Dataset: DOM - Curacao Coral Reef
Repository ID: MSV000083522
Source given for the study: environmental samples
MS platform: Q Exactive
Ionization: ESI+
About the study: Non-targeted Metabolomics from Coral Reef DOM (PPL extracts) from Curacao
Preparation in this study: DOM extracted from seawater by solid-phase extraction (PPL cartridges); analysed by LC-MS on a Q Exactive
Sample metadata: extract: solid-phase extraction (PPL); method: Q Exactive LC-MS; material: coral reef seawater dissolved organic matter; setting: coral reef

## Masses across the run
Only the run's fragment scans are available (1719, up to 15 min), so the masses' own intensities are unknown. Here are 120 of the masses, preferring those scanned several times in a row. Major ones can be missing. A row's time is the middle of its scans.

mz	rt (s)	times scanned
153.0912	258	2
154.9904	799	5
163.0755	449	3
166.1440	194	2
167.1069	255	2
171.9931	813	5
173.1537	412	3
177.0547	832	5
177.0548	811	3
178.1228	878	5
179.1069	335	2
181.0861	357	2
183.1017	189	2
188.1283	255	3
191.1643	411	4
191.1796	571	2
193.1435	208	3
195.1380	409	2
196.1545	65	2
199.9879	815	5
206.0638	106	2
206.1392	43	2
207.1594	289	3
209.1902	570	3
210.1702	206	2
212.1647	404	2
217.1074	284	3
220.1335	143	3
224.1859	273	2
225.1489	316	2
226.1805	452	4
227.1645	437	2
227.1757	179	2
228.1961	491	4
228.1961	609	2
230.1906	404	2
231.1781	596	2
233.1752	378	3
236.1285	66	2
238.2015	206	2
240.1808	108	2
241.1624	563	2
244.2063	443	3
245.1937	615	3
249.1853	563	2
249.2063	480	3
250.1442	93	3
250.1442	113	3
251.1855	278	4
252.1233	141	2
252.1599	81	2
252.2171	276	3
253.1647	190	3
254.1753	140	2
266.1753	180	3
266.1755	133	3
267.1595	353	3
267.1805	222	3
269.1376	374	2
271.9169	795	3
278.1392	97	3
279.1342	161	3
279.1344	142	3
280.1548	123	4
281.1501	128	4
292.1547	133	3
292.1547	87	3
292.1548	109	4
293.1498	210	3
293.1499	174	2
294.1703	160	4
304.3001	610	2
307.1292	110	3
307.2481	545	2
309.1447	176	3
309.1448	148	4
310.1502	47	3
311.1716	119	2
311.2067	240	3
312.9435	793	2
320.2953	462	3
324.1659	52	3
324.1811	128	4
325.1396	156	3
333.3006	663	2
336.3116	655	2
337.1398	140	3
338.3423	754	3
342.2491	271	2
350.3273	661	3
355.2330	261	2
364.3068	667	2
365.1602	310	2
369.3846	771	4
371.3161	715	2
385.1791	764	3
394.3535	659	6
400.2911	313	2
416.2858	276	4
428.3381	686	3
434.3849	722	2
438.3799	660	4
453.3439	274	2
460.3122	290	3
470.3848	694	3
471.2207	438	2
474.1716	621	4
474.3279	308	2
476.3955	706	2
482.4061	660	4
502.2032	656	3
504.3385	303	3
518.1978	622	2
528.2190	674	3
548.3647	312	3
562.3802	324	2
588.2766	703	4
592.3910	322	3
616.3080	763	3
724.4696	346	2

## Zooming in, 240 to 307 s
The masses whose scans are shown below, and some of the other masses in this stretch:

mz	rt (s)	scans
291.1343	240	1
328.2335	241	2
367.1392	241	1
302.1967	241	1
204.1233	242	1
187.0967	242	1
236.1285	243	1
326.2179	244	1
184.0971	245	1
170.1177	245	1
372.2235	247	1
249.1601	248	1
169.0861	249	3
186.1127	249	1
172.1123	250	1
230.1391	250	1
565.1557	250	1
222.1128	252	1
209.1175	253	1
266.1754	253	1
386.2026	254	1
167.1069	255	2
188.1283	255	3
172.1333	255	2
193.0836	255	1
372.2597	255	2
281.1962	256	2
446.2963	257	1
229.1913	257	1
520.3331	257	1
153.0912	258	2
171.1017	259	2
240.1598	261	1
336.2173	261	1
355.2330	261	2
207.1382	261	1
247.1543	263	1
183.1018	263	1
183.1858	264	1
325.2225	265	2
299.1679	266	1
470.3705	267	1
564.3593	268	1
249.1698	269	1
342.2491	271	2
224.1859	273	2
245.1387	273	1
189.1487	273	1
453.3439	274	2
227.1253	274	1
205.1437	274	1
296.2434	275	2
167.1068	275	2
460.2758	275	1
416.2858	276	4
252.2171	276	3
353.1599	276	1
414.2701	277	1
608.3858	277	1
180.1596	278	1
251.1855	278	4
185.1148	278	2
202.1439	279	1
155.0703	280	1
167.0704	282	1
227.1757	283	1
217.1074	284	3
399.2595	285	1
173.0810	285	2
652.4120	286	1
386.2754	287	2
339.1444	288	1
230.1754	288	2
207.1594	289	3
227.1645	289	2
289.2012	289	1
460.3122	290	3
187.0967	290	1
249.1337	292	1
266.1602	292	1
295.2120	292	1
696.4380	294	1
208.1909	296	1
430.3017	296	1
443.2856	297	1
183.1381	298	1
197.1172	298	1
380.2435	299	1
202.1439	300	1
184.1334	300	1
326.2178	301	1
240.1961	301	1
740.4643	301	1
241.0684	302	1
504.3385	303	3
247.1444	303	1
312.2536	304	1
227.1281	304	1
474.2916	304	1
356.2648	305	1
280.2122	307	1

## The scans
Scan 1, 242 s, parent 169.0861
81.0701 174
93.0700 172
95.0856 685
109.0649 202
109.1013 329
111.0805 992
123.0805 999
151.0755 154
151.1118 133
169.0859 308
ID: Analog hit: 3,4-dihydroxyphenylglycol | OCC(O)c1ccc(O)c(O)c1 | [M+H-H2O]+ | delta +16.0313 | +CH4. 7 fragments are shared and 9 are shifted. Ion formula C9H13O3+. The link is tentative.
Assigned peaks:
- m/z 81.0701 C6H9+ (C3H4O3 lost)
- m/z 93.0700 C7H9+ (C2H4O3 lost)
- m/z 95.0856 C7H11+ (C2H2O3 lost)
- m/z 109.0649 C7H9O+ (C2H4O2 lost)
- m/z 111.0805 C7H11O+ (C2H2O2 lost)
- m/z 123.0805 C8H11O+ (CH2O2 lost)
- m/z 151.0755 C9H11O2+ (H2O lost)
- m/z 169.0859 C9H13O3+ (precursor)

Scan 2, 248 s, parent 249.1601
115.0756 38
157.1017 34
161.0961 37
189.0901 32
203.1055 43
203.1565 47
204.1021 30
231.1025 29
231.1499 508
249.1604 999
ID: The ion is C14H21N2O2+. (p = 0.97).
Assigned peaks:
- m/z 115.0756 C6H11O2+
- m/z 157.1017 C12H13+ (C2H8N2O2 lost)
- m/z 161.0961 C11H13O+ (C3H8N2O lost)
- m/z 189.0901 C12H13O2+ (C2H8N2 lost)
- m/z 204.1021 C12H14NO2+ (C2H7N lost)
- m/z 231.1499 C14H19N2O+ (H2O lost)
- m/z 249.1604 C14H21N2O2+ (precursor)

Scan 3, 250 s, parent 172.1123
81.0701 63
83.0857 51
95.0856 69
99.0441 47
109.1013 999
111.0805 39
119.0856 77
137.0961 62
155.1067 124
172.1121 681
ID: Tentative composition C12H14N+.

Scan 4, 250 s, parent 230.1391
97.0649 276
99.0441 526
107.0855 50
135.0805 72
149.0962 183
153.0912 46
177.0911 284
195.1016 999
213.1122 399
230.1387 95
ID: Ion C11H20NO4+, likely [M+NH4]+ of C11H16O4; structure open. (p = 0.99).
Candidates for C11H16O4 [M+NH4]+, with the chance of each:
- 1-(2-methyl-5-oxooxolan-2-yl)hexane-2,5-dione, CC(=O)CCC(=O)CC1(C)CCC(=O)O1 (44%)
- 5-(3-oxobutyl)-5-(2-oxopropyl)oxolan-2-one, CC(=O)CCC1(CC(C)=O)CCC(=O)O1 (14%)
- C=C1CC(C(C)=O)C(C)(CCC(=O)O)O1 (5%)
- 4-[(2-methyl-5-oxooxolan-2-yl)methyl]pent-4-enoic acid, C=C(CCC(=O)O)CC1(C)CCC(=O)O1 (4%)
- something else (33%)
Assigned peaks:
- m/z 97.0649 C6H9O+
- m/z 99.0441 C5H7O2+
- m/z 107.0855 C8H11+
- m/z 135.0805 C9H11O+
- m/z 149.0962 C10H13O+
- m/z 153.0912 C9H13O2+ (C2H7NO2 lost)
- m/z 177.0911 C11H13O2+ (2 H2O + NH3 lost)
- m/z 195.1016 C11H15O3+ (H2O + NH3 lost)
- m/z 213.1122 C11H17O4+ (NH3 lost)
- m/z 230.1387 C11H20NO4+ (precursor)

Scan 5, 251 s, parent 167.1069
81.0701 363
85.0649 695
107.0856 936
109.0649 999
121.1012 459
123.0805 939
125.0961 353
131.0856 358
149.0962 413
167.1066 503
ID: The ion is C10H15O2+. (p = 1.00).
Assigned peaks:
- m/z 81.0701 C6H9+ (C4H6O2 lost)
- m/z 85.0649 C5H9O+ (C5H6O lost)
- m/z 107.0856 C8H11+ (C2H4O2 lost)
- m/z 109.0649 C7H9O+ (C3H6O lost)
- m/z 121.1012 C9H13+ (CH2O2 lost)
- m/z 123.0805 C8H11O+ (C2H4O lost)
- m/z 125.0961 C8H13O+ (C2H2O lost)
- m/z 131.0856 C10H11+ (2 H2O lost)
- m/z 149.0962 C10H13O+ (H2O lost)
- m/z 167.1066 C10H15O2+ (precursor)

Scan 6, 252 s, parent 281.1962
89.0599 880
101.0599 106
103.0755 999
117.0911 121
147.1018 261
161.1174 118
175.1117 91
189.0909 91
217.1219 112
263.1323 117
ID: Ion C13H29O6+, likely [M+H]+ of C13H28O6; structure open. (p = 0.98).
Assigned peaks:
- m/z 89.0599 C4H9O2+
- m/z 101.0599 C5H9O2+
- m/z 103.0755 C5H11O2+
- m/z 117.0911 C6H13O2+
- m/z 147.1018 C7H15O3+
- m/z 161.1174 C8H17O3+

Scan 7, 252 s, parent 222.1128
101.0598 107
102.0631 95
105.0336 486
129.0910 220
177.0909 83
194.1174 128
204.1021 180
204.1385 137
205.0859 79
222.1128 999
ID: Ion C12H16NO3+, likely [M+H]+ of C12H15NO3; structure open. (p = 0.84).
Candidates for C12H15NO3 [M+H]+, with the chance of each:
- 2-benzamido-3-methylbutanoic acid, CC(C)C(NC(=O)c1ccccc1)C(=O)O (19%)
- something else (81%)
Assigned peaks:
- m/z 101.0598 C5H9O2+
- m/z 105.0336 C7H5O+
- m/z 129.0910 C7H13O2+ (C5H3NO lost)
- m/z 177.0909 C11H13O2+ (CH3NO lost)
- m/z 194.1174 C11H16NO2+ (CO lost)
- m/z 204.1021 C12H14NO2+ (H2O lost)
- m/z 205.0859 C12H13O3+ (NH3 lost)
- m/z 222.1128 C12H16NO3+ (precursor)

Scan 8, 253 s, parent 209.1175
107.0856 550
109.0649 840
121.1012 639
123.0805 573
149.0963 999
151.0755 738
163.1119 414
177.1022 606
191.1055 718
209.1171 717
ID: The ion is C12H17O3+. Possibly formed in the source. (p = 1.00).
Assigned peaks:
- m/z 107.0856 C8H11+
- m/z 109.0649 C7H9O+
- m/z 121.1012 C9H13+ (C3H4O3 lost)
- m/z 123.0805 C8H11O+ (C4H6O2 lost)
- m/z 149.0963 C10H13O+ (C2H4O2 lost)
- m/z 151.0755 C9H11O2+ (C3H6O lost)
- m/z 163.1119 C11H15O+ (CH2O2 lost)
- m/z 209.1171 C12H17O3+ (precursor)

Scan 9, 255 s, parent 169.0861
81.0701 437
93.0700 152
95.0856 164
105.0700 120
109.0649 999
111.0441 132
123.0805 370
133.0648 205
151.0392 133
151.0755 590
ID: Level 3: related to the [M+H]+ ion of Terrein, CC=CC1=CC(=O)C(O)C1O, with +CH2 (+14.0157 Da). 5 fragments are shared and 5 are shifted. Likely C9H12O3, observed as [M+H]+. Treat the relationship as a lead only.
Assigned peaks:
- m/z 81.0701 C6H9+ (C3H4O3 lost)
- m/z 93.0700 C7H9+ (C2H4O3 lost)
- m/z 95.0856 C7H11+ (C2H2O3 lost)
- m/z 105.0700 C8H9+ (CH2O2 + H2O lost)
- m/z 109.0649 C7H9O+ (C2H4O2 lost)
- m/z 111.0441 C6H7O2+ (C3H6O lost)
- m/z 123.0805 C8H11O+ (CH2O2 lost)
- m/z 133.0648 C9H9O+ (2 H2O lost)
- m/z 151.0755 C9H11O2+ (H2O lost)

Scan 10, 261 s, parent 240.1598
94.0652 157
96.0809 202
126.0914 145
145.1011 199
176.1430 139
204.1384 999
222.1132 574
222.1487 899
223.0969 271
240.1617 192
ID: The ion is C13H22NO3+. (p = 1.00).
Assigned peaks:
- m/z 94.0652 C6H8N+
- m/z 96.0809 C6H10N+
- m/z 126.0914 C7H12NO+
- m/z 145.1011 C11H13+
- m/z 176.1430 C12H18N+ (CH2O2 + H2O lost)
- m/z 204.1384 C13H18NO+ (2 H2O lost)
- m/z 222.1487 C13H20NO2+ (H2O lost)
- m/z 240.1617 C13H22NO3+ (precursor)

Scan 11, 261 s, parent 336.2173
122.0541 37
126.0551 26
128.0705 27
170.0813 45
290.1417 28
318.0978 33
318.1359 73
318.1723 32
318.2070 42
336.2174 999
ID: Tentative composition C19H30NO4+. (p = 0.83).
Assigned peaks:
- m/z 126.0551 C6H8NO2+
- m/z 128.0705 C6H10NO2+
- m/z 170.0813 C8H12NO3+
- m/z 318.2070 C19H28NO3+ (H2O lost)
- m/z 336.2174 C19H30NO4+ (precursor)

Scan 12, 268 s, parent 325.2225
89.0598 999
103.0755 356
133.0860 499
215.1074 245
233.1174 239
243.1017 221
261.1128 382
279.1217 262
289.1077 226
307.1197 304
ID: Ion C15H33O7+, likely [M+H]+ of C15H32O7; structure open. (p = 0.94).
Assigned peaks:
- m/z 89.0598 C4H9O2+
- m/z 103.0755 C5H11O2+
- m/z 133.0860 C6H13O3+

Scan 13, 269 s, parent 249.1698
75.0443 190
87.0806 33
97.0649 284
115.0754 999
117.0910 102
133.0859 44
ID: Ion C12H25O5+, likely [M+H]+ of C12H24O5; structure open. (p = 0.99).
Assigned peaks:
- m/z 75.0443 C3H7O2+
- m/z 97.0649 C6H9O+
- m/z 115.0754 C6H11O2+
- m/z 117.0910 C6H13O2+
- m/z 133.0859 C6H13O3+

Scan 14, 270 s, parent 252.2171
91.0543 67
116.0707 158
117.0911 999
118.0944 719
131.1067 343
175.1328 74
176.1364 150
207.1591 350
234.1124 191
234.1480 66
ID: Ion C12H30NO4+, likely [M+NH4]+ of C12H26O4; structure open. (p = 0.88).
Assigned peaks:
- m/z 91.0543 C7H7+
- m/z 117.0911 C6H13O2+
- m/z 131.1067 C7H15O2+
- m/z 175.1328 C9H19O3+
- m/z 207.1591 C10H23O4+ (C2H7N lost)

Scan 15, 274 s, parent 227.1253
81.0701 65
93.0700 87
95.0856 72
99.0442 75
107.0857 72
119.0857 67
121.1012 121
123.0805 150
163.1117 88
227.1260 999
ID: Ion C10H20NaO4+, likely [M+Na]+ of C10H20O4; structure open. Another ion of the same compound would help confirm this. (p = 0.90).
Assigned peaks:
- m/z 81.0701 C6H9+
- m/z 93.0700 C7H9+
- m/z 95.0856 C7H11+
- m/z 99.0442 C5H7O2+
- m/z 107.0857 C8H11+
- m/z 119.0857 C9H11+
- m/z 121.1012 C9H13+
- m/z 123.0805 C8H11O+
- m/z 227.1260 C10H20NaO4+ (precursor)

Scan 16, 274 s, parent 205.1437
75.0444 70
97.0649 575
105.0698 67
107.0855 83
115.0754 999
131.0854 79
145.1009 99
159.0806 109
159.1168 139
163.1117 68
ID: Appears at about the same time as scan 15, and the two masses fit one molecule, C10H20O4, as [M+Na]+ there and [M+H]+ here. That would make the ion C10H21O4+.
Assigned peaks:
- m/z 75.0444 C3H7O2+
- m/z 97.0649 C6H9O+
- m/z 105.0698 C8H9+
- m/z 107.0855 C8H11+
- m/z 115.0754 C6H11O2+ (C4H10O2 lost)

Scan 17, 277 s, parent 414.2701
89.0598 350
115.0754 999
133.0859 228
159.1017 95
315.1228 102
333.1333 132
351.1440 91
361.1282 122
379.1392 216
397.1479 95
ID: Ion C18H40NO9+, likely [M+NH4]+ of C18H36O9; structure open. (p = 0.98).
Candidates for C18H36O9 [M+NH4]+, with the chance of each:
- C=COCCOCCOCCOCCOCCOCCOCCOCCO (24%)
- something else (76%)
Assigned peaks:
- m/z 89.0598 C4H9O2+
- m/z 115.0754 C6H11O2+
- m/z 133.0859 C6H13O3+
- m/z 159.1017 C8H15O3+

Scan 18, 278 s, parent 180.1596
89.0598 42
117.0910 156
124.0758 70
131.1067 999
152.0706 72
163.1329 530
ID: Ion C8H22NO3+, likely [M+NH4]+ of C8H18O3; structure open. (p = 0.92).
Assigned peaks:
- m/z 89.0598 C4H9O2+
- m/z 117.0910 C6H13O2+
- m/z 131.1067 C7H15O2+
- m/z 163.1329 C8H19O3+ (NH3 lost)

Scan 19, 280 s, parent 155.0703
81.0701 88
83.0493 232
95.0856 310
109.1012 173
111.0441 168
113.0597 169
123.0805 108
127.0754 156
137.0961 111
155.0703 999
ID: The ion is C8H11O3+. Possibly formed in the source. (p = 0.99).
Assigned peaks:
- m/z 81.0701 C6H9+ (C2H2O3 lost)
- m/z 83.0493 C5H7O+ (C3H4O2 lost)
- m/z 111.0441 C6H7O2+ (C2H4O lost)
- m/z 113.0597 C6H9O2+ (C2H2O lost)
- m/z 127.0754 C7H11O2+ (CO lost)
- m/z 155.0703 C8H11O3+ (precursor)

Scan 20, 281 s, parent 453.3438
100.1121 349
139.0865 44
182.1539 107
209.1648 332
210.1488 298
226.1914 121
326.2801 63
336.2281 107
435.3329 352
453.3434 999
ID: The ion is C24H45N4O4+. (p = 1.00).
Assigned peaks:
- m/z 100.1121 C6H14N+
- m/z 139.0865 C7H11N2O+
- m/z 182.1539 C11H20NO+
- m/z 209.1648 C12H21N2O+
- m/z 210.1488 C12H20NO2+
- m/z 226.1914 C12H24N3O+
- m/z 326.2801 C18H36N3O2+
- m/z 336.2281 C18H30N3O3+
- m/z 435.3329 C24H43N4O3+ (H2O lost)
- m/z 453.3434 C24H45N4O4+ (precursor)

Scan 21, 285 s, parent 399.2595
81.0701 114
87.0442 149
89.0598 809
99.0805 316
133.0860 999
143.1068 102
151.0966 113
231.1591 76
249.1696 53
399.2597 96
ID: The ion is C18H39O9+. (p = 1.00).
Assigned peaks:
- m/z 81.0701 C6H9+
- m/z 87.0442 C4H7O2+
- m/z 89.0598 C4H9O2+
- m/z 99.0805 C6H11O+
- m/z 133.0860 C6H13O3+
- m/z 143.1068 C8H15O2+
- m/z 151.0966 C6H15O4+
- m/z 249.1696 C12H25O5+
- m/z 399.2597 C18H39O9+ (precursor)

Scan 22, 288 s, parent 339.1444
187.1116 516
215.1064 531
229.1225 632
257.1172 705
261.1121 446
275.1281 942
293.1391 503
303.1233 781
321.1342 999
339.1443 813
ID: Ion C17H23O7+, likely [M+H]+ of C17H22O7; structure open. (p = 0.95).
Assigned peaks:
- m/z 187.1116 C13H15O+
- m/z 215.1064 C14H15O2+
- m/z 229.1225 C15H17O2+
- m/z 257.1172 C16H17O3+
- m/z 261.1121 C15H17O4+ (C2H6O3 lost)
- m/z 275.1281 C16H19O4+ (CH2O2 + H2O lost)
- m/z 293.1391 C16H21O5+ (CH2O2 lost)
- m/z 303.1233 C17H19O5+ (2 H2O lost)
- m/z 321.1342 C17H21O6+ (H2O lost)
- m/z 339.1443 C17H23O7+ (precursor)

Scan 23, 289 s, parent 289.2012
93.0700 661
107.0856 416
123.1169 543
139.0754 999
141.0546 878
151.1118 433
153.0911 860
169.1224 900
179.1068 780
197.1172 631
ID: The ion is C15H29O5+. (p = 0.94).
Assigned peaks:
- m/z 93.0700 C7H9+
- m/z 107.0856 C8H11+
- m/z 123.1169 C9H15+
- m/z 139.0754 C8H11O2+
- m/z 141.0546 C7H9O3+
- m/z 151.1118 C10H15O+
- m/z 153.0911 C9H13O2+
- m/z 169.1224 C10H17O2+

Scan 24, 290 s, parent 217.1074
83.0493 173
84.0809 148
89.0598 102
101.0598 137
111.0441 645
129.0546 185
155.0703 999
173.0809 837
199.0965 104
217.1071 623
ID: The ion is best explained as C10H17O5+.
Assigned peaks:
- m/z 83.0493 C5H7O+
- m/z 89.0598 C4H9O2+
- m/z 101.0598 C5H9O2+
- m/z 111.0441 C6H7O2+
- m/z 129.0546 C6H9O3+ (C4H8O2 lost)
- m/z 155.0703 C8H11O3+ (C2H6O2 lost)
- m/z 173.0809 C8H13O4+ (C2H4O lost)
- m/z 199.0965 C10H15O4+ (H2O lost)
- m/z 217.1071 C10H17O5+ (precursor)

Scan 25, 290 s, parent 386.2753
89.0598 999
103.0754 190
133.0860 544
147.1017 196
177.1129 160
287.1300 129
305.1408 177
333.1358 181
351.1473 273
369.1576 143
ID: Ion C17H40NO8+, likely [M+NH4]+ of C17H36O8; structure open. (p = 0.98). Class: Organooxygen compounds.
Assigned peaks:
- m/z 89.0598 C4H9O2+
- m/z 103.0754 C5H11O2+
- m/z 133.0860 C6H13O3+
- m/z 147.1017 C7H15O3+
- m/z 177.1129 C8H17O4+

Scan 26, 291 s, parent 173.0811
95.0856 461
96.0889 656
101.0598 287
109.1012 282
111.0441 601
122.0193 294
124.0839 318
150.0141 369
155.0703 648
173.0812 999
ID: The ion is C8H13O4+. Possibly formed in the source. (p = 0.91).
Assigned peaks:
- m/z 95.0856 C7H11+ (CH2O4 lost)
- m/z 101.0598 C5H9O2+ (C3H4O2 lost)
- m/z 111.0441 C6H7O2+ (C2H6O2 lost)
- m/z 155.0703 C8H11O3+ (H2O lost)
- m/z 173.0812 C8H13O4+ (precursor)

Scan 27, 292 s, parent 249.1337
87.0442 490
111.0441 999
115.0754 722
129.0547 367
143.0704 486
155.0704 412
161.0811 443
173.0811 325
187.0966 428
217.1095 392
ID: Ion C11H21O6+, likely [M+H]+ of C11H20O6; structure open. (p = 0.99).
Assigned peaks:
- m/z 87.0442 C4H7O2+
- m/z 111.0441 C6H7O2+
- m/z 115.0754 C6H11O2+
- m/z 129.0547 C6H9O3+
- m/z 143.0704 C7H11O3+
- m/z 155.0704 C8H11O3+
- m/z 161.0811 C7H13O4+ (C4H8O2 lost)
- m/z 173.0811 C8H13O4+ (C3H8O2 lost)
- m/z 187.0966 C9H15O4+ (C2H6O2 lost)

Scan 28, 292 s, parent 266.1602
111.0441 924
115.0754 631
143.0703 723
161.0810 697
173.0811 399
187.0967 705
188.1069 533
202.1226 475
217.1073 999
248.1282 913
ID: Elutes with scan 27, and together they fit one molecule, C11H20O6, as [M+H]+ there and [M+NH4]+ here. The ion is then C11H24NO6+.
Assigned peaks:
- m/z 111.0441 C6H7O2+
- m/z 115.0754 C6H11O2+
- m/z 143.0703 C7H11O3+
- m/z 161.0810 C7H13O4+
- m/z 173.0811 C8H13O4+
- m/z 187.0967 C9H15O4+
- m/z 217.1073 C10H17O5+

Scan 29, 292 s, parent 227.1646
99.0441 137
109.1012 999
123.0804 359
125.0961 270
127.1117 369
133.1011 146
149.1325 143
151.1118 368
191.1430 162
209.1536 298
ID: Ion C13H23O3+, likely [M+H]+ of C13H22O3; structure open. (p = 0.90).
Candidates for C13H22O3 [M+H]+, with the chance of each:
- 6,6-dimethyl-2,5,10-undecanetrione, CC(=O)CCCC(C)(C)C(=O)CCC(C)=O (19%)
- something else (81%)
Assigned peaks:
- m/z 99.0441 C5H7O2+
- m/z 109.1012 C8H13+
- m/z 123.0804 C8H11O+
- m/z 125.0961 C8H13O+
- m/z 127.1117 C8H15O+
- m/z 133.1011 C10H13+
- m/z 149.1325 C11H17+ (C2H6O3 lost)
- m/z 151.1118 C10H15O+ (C3H8O2 lost)
- m/z 191.1430 C13H19O+ (2 H2O lost)
- m/z 209.1536 C13H21O2+ (H2O lost)

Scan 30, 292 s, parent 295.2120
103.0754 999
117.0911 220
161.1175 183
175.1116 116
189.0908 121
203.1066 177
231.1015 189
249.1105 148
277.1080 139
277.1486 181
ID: Ion C14H31O6+, likely [M+H]+ of C14H30O6; structure open. (p = 0.93).
Assigned peaks:
- m/z 103.0754 C5H11O2+
- m/z 117.0911 C6H13O2+
- m/z 161.1175 C8H17O3+

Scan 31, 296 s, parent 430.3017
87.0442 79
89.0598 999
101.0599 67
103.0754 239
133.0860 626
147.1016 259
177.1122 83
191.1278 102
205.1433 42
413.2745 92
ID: Ion C19H44NO9+, likely [M+NH4]+ of C19H40O9; structure open. (p = 0.97). Class: Organooxygen compounds.
Assigned peaks:
- m/z 87.0442 C4H7O2+
- m/z 89.0598 C4H9O2+
- m/z 101.0599 C5H9O2+
- m/z 103.0754 C5H11O2+
- m/z 133.0860 C6H13O3+
- m/z 147.1016 C7H15O3+
- m/z 177.1122 C8H17O4+
- m/z 191.1278 C9H19O4+
- m/z 205.1433 C10H21O4+
- m/z 413.2745 C19H41O9+ (NH3 lost)

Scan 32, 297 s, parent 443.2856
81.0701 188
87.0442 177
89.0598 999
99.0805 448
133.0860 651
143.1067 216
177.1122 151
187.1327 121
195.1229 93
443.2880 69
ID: Ion C20H43O10+, likely [M+H]+ of C20H42O10; structure open. (p = 0.95).
Candidates for C20H42O10 [M+H]+, with the chance of each:
- CCC(CO)(COCCOCCOCCO)COCCOCCOCCOCCO (in silico) (8%)
- CCC(COCCOCCO)(COCCOCCO)COCCOCCOCCO (7%)
- CCC(O)COCCOCCOCCOCCOCCOCCOCCOCCO (4%)
- OCCOCCOCCOCCOCCCCC(O)COCCOCCOCCO (in silico) (3%)
- something else (78%)
Assigned peaks:
- m/z 81.0701 C6H9+
- m/z 87.0442 C4H7O2+
- m/z 89.0598 C4H9O2+
- m/z 99.0805 C6H11O+
- m/z 133.0860 C6H13O3+
- m/z 143.1067 C8H15O2+
- m/z 177.1122 C8H17O4+
- m/z 187.1327 C10H19O3+
- m/z 195.1229 C8H19O5+
- m/z 443.2880 C20H43O10+ (precursor)

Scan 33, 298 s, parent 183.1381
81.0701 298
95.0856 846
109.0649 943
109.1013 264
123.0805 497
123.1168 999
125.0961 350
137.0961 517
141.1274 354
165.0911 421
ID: The ion is C11H19O2+. (p = 1.00).
Assigned peaks:
- m/z 81.0701 C6H9+
- m/z 95.0856 C7H11+ (C4H8O2 lost)
- m/z 109.0649 C7H9O+ (C4H10O lost)
- m/z 109.1013 C8H13+ (C3H6O2 lost)
- m/z 123.0805 C8H11O+ (C3H8O lost)
- m/z 123.1168 C9H15+ (C2H4O2 lost)
- m/z 125.0961 C8H13O+ (C3H6O lost)
- m/z 137.0961 C9H13O+ (C2H6O lost)
- m/z 141.1274 C9H17O+ (C2H2O lost)

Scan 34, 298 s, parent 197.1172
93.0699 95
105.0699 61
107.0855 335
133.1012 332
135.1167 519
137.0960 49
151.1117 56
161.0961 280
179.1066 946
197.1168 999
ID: Neutral formula C11H16O3 ([M+H]+); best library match Loliolide, SMILES C1(=O)C=C2C(C)(C)CC(O)CC2(C)O1.
Assigned peaks:
- m/z 93.0699 C7H9+
- m/z 105.0699 C8H9+ (C3H8O3 lost)
- m/z 107.0855 C8H11+ (C3H6O3 lost)
- m/z 133.1012 C10H13+ (CH2O2 + H2O lost)
- m/z 135.1167 C10H15+ (CH2O3 lost)
- m/z 137.0960 C9H13O+ (C2H4O2 lost)
- m/z 151.1117 C10H15O+ (CH2O2 lost)
- m/z 161.0961 C11H13O+ (2 H2O lost)
- m/z 179.1066 C11H15O2+ (H2O lost)
- m/z 197.1168 C11H17O3+ (precursor)

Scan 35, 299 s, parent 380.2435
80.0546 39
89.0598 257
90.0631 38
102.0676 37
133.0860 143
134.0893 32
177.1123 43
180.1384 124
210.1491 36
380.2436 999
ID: Tentative composition C21H34NO5+. (p = 0.67).
Assigned peaks:
- m/z 180.1384 C11H18NO+
- m/z 210.1491 C12H20NO2+
- m/z 380.2436 C21H34NO5+ (precursor)

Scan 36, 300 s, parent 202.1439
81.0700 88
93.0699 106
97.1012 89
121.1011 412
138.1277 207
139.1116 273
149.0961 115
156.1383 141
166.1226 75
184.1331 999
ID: [M+H]+ of C10H19NO3; best candidate, uncertain: 10-amino-10-oxodecanoic acid, NC(=O)CCCCCCCCC(=O)O. (p = 0.62). Class: Fatty Acyls.
Candidates for C10H19NO3 [M+H]+, with the chance of each:
- 10-amino-10-oxodecanoic acid, NC(=O)CCCCCCCCC(=O)O (62%)
- 8-amino-3,6-dimethyl-8-oxooctanoic acid, CC(CCC(C)CC(=O)O)CC(N)=O (8%)
- something else (30%)
Assigned peaks:
- m/z 81.0700 C6H9+
- m/z 93.0699 C7H9+
- m/z 97.1012 C7H13+
- m/z 121.1011 C9H13+
- m/z 138.1277 C9H16N+ (CH2O2 + H2O lost)
- m/z 139.1116 C9H15O+ (CH5NO2 lost)
- m/z 149.0961 C10H13O+ (2 H2O + NH3 lost)
- m/z 156.1383 C9H18NO+ (CH2O2 lost)
- m/z 166.1226 C10H16NO+ (2 H2O lost)
- m/z 184.1331 C10H18NO2+ (H2O lost)

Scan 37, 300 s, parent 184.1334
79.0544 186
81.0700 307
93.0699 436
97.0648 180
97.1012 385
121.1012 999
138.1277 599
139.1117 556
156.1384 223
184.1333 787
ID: Appears at about the same time as scan 36, and the two masses fit one molecule, C10H19NO3, as [M+H]+ there and [M+H-H2O]+ here. That would make the ion C10H18NO2+.
Assigned peaks:
- m/z 79.0544 C6H7+
- m/z 81.0700 C6H9+
- m/z 93.0699 C7H9+ (C3H9NO2 lost)
- m/z 97.0648 C6H9O+ (C4H9NO lost)
- m/z 97.1012 C7H13+ (C3H5NO2 lost)
- m/z 121.1012 C9H13+ (CH5NO2 lost)
- m/z 138.1277 C9H16N+ (CH2O2 lost)
- m/z 139.1117 C9H15O+ (CH3NO lost)
- m/z 156.1384 C9H18NO+ (CO lost)
- m/z 184.1333 C10H18NO2+ (precursor)

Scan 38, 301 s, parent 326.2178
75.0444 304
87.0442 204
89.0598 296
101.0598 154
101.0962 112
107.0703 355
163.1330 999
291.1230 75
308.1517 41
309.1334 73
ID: Ion C14H32NO7+, likely [M+NH4]+ of C14H28O7; structure open. (p = 0.99).
Candidates for C14H28O7 [M+NH4]+, with the chance of each:
- CCCCOCCOCCOC1OC(C)C(O)C(O)C1O (in silico) (14%)
- CC(C)COCCOCCOC1OC(C)C(O)C(O)C1O (5%)
- something else (81%)
Assigned peaks:
- m/z 75.0444 C3H7O2+
- m/z 87.0442 C4H7O2+
- m/z 89.0598 C4H9O2+
- m/z 101.0598 C5H9O2+
- m/z 101.0962 C6H13O+
- m/z 107.0703 C4H11O3+
- m/z 163.1330 C8H19O3+

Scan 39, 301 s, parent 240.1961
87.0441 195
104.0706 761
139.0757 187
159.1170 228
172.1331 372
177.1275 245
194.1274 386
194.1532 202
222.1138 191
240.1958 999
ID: The ion is C14H26NO2+. (p = 0.94).
Assigned peaks:
- m/z 87.0441 C4H7O2+
- m/z 104.0706 C4H10NO2+
- m/z 139.0757 C8H11O2+
- m/z 159.1170 C12H15+
- m/z 172.1331 C9H18NO2+ (C5H8 lost)
- m/z 177.1275 C12H17O+
- m/z 194.1532 C12H20NO+ (C2H6O lost)
- m/z 240.1958 C14H26NO2+ (precursor)

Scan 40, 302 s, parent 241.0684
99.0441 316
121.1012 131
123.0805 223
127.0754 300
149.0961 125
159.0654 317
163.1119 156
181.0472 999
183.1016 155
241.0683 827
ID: Ion C9H14NaO6+, likely [M+Na]+ of C9H14O6; structure open. (p = 0.99).
Candidates for C9H14O6 [M+Na]+, with the chance of each:
- triacetin, CC(=O)OCC(COC(C)=O)OC(C)=O (20%)
- 1,1-diacetyloxypropan-2-yl acetate, CC(=O)OC(C)C(OC(C)=O)OC(C)=O (8%)
- something else (72%)
Assigned peaks:
- m/z 99.0441 C5H7O2+
- m/z 123.0805 C8H11O+
- m/z 127.0754 C7H11O2+
- m/z 159.0654 C7H11O4+ (C2H3NaO2 lost)
- m/z 181.0472 C7H10NaO4+ (C2H4O2 lost)
- m/z 241.0683 C9H14NaO6+ (precursor)

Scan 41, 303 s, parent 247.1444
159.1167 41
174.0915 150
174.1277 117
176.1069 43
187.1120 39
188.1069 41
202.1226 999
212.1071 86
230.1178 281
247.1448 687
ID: The ion is C14H19N2O2+. (p = 1.00).
Assigned peaks:
- m/z 159.1167 C12H15+ (C2H4N2O2 lost)
- m/z 174.0915 C11H12NO+ (C3H7NO lost)
- m/z 174.1277 C12H16N+ (C2H3NO2 lost)
- m/z 176.1069 C11H14NO+ (C3H5NO lost)
- m/z 188.1069 C12H14NO+ (C2H5NO lost)
- m/z 202.1226 C13H16NO+ (CH3NO lost)
- m/z 212.1071 C14H14NO+ (H2O + NH3 lost)
- m/z 230.1178 C14H16NO2+ (NH3 lost)
- m/z 247.1448 C14H19N2O2+ (precursor)

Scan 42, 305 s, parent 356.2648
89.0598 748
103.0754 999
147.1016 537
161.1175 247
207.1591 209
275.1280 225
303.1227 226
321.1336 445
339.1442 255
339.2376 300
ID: Ion C16H38NO7+, likely [M+NH4]+ of C16H34O7; structure open. (p = 0.96).
Assigned peaks:
- m/z 89.0598 C4H9O2+
- m/z 103.0754 C5H11O2+
- m/z 147.1016 C7H15O3+
- m/z 161.1175 C8H17O3+
- m/z 207.1591 C10H23O4+
- m/z 339.2376 C16H35O7+ (NH3 lost)

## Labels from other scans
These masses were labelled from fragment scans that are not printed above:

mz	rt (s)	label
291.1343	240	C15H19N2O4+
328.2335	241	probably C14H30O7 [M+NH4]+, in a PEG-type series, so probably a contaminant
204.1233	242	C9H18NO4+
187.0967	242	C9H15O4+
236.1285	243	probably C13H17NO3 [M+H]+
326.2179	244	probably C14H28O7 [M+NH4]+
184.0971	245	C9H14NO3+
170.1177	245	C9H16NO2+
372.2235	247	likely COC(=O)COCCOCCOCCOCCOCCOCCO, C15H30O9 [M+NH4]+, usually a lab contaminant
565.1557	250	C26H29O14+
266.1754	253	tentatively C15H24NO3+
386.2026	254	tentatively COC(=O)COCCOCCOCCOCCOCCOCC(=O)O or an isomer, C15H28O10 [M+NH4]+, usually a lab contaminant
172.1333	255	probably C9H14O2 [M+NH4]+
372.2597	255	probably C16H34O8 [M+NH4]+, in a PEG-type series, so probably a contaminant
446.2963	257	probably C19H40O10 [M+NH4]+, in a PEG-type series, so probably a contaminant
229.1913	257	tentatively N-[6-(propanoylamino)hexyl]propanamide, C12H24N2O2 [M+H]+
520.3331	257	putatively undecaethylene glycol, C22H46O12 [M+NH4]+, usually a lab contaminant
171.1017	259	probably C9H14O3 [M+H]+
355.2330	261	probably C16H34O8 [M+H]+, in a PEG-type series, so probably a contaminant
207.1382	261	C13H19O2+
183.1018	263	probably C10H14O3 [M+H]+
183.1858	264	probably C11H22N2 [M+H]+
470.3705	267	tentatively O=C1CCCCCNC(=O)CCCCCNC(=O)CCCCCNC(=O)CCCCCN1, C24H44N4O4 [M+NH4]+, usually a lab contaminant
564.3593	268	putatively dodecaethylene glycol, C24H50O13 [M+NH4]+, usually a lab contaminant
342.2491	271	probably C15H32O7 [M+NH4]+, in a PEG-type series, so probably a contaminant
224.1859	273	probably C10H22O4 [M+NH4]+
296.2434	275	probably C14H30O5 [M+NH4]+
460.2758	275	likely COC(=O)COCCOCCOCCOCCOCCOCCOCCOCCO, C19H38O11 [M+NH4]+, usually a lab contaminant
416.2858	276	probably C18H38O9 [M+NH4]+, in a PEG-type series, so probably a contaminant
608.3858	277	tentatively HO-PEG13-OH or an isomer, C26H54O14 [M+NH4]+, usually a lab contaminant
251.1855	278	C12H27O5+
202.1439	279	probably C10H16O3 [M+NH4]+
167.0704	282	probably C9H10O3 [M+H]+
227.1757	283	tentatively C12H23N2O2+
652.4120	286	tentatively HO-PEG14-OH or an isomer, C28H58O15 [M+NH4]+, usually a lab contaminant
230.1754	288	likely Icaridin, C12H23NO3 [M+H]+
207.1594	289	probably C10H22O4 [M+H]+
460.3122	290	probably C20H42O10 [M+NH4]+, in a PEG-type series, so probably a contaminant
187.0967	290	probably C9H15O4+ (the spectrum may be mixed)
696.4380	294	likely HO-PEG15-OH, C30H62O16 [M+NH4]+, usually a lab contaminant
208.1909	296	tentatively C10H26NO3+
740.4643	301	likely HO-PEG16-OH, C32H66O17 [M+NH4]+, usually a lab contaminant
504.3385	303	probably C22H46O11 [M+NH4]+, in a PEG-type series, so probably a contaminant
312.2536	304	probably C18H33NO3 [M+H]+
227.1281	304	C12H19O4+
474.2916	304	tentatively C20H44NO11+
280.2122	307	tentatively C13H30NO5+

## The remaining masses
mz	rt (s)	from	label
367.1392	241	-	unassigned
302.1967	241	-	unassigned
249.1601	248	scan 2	C14H21N2O2+
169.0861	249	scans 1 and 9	probably C9H12O3 [M+H]+
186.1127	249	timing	probably [M+NH4]+ of the molecule that gives 169.0861 (C9H12O3)
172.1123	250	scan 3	tentatively C12H14N+
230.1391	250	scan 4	probably C11H16O4 [M+NH4]+
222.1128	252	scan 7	probably C12H15NO3 [M+H]+
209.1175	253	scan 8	C12H17O3+
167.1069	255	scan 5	C10H15O2+
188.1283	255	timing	probably [M+NH4]+ of the molecule that gives 171.1017 (C9H14O3)
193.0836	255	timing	probably [M+Na]+ of the molecule that gives 171.1017 (C9H14O3)
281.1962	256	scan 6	probably C13H28O6 [M+H]+
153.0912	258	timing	probably [M+H-H2O]+ of the molecule that gives 171.1017 (C9H14O3)
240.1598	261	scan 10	C13H22NO3+
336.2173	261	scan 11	tentatively C19H30NO4+
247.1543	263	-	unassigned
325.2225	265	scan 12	probably C15H32O7 [M+H]+
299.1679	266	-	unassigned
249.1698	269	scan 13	probably C12H24O5 [M+H]+
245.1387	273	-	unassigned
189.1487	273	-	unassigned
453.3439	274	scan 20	C24H45N4O4+
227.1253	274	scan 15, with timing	probably [M+Na]+ of the molecule that gives 205.1437 (C10H20O4)
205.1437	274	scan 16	probably C10H20O4 [M+H]+
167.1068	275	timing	probably [M+H-H2O]+ of the molecule that gives 202.1439 (C10H16O3)
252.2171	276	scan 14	probably C12H26O4 [M+NH4]+
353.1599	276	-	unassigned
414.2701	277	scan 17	probably C18H36O9 [M+NH4]+
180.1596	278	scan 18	probably C8H18O3 [M+NH4]+
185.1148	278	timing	probably [M+Na]+ of the molecule that gives 180.1596 (C8H18O3)
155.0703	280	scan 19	C8H11O3+
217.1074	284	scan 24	C10H17O5+
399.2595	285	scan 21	C18H39O9+, in a PEG-type series, so probably a contaminant
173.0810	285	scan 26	C8H13O4+
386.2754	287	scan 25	probably C17H36O8 [M+NH4]+, in a PEG-type series, so probably a contaminant
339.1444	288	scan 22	probably C17H22O7 [M+H]+
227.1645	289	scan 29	probably C13H22O3 [M+H]+
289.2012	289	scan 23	C15H29O5+
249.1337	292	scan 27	probably C11H20O6 [M+H]+
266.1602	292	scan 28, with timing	probably [M+NH4]+ of the molecule that gives 249.1337 (C11H20O6)
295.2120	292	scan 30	probably C14H30O6 [M+H]+
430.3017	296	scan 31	probably C19H40O9 [M+NH4]+, in a PEG-type series, so probably a contaminant
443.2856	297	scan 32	probably C20H42O10 [M+H]+, in a PEG-type series, so probably a contaminant
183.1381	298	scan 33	C11H19O2+
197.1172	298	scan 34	putatively Loliolide, C11H16O3 [M+H]+
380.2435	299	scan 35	tentatively C21H34NO5+
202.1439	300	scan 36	tentatively 10-amino-10-oxodecanoic acid, C10H19NO3 [M+H]+
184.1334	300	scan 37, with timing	probably [M+H-H2O]+ of the molecule that gives 202.1439 (tentatively 10-amino-10-oxodecanoic acid)
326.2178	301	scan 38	probably C14H28O7 [M+NH4]+
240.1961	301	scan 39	C14H26NO2+
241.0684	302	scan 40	probably C9H14O6 [M+Na]+
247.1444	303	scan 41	C14H19N2O2+
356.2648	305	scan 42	probably C16H34O7 [M+NH4]+, in a PEG-type series, so probably a contaminant

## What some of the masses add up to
- At 249 s, 2 masses probably come from one molecule, C9H12O3: 169.0861 [M+H]+ and 186.1127 [M+NH4]+.
- At 259 s, 4 masses probably come from one molecule, C9H14O3: 171.1017 [M+H]+, 193.0836 [M+Na]+, 188.1283 [M+NH4]+ and 153.0912 [M+H-H2O]+.
- At 274 s, 2 masses probably come from one molecule, C10H20O4: 205.1437 [M+H]+ and 227.1253 [M+Na]+.
- At 278 s, 2 masses probably come from one molecule, C8H18O3: 180.1596 [M+NH4]+ and 185.1148 [M+Na]+.
- At 279 s, 2 masses probably come from one molecule, C10H16O3: 202.1439 [M+NH4]+ and 167.1068 [M+H-H2O]+.
- At 292 s, 2 masses probably come from one molecule, C11H20O6: 249.1337 [M+H]+ and 266.1602 [M+NH4]+.
- At 300 s, 2 masses probably come from one molecule, tentatively 10-amino-10-oxodecanoic acid (C10H19NO3): 202.1439 [M+H]+ and 184.1334 [M+H-H2O]+.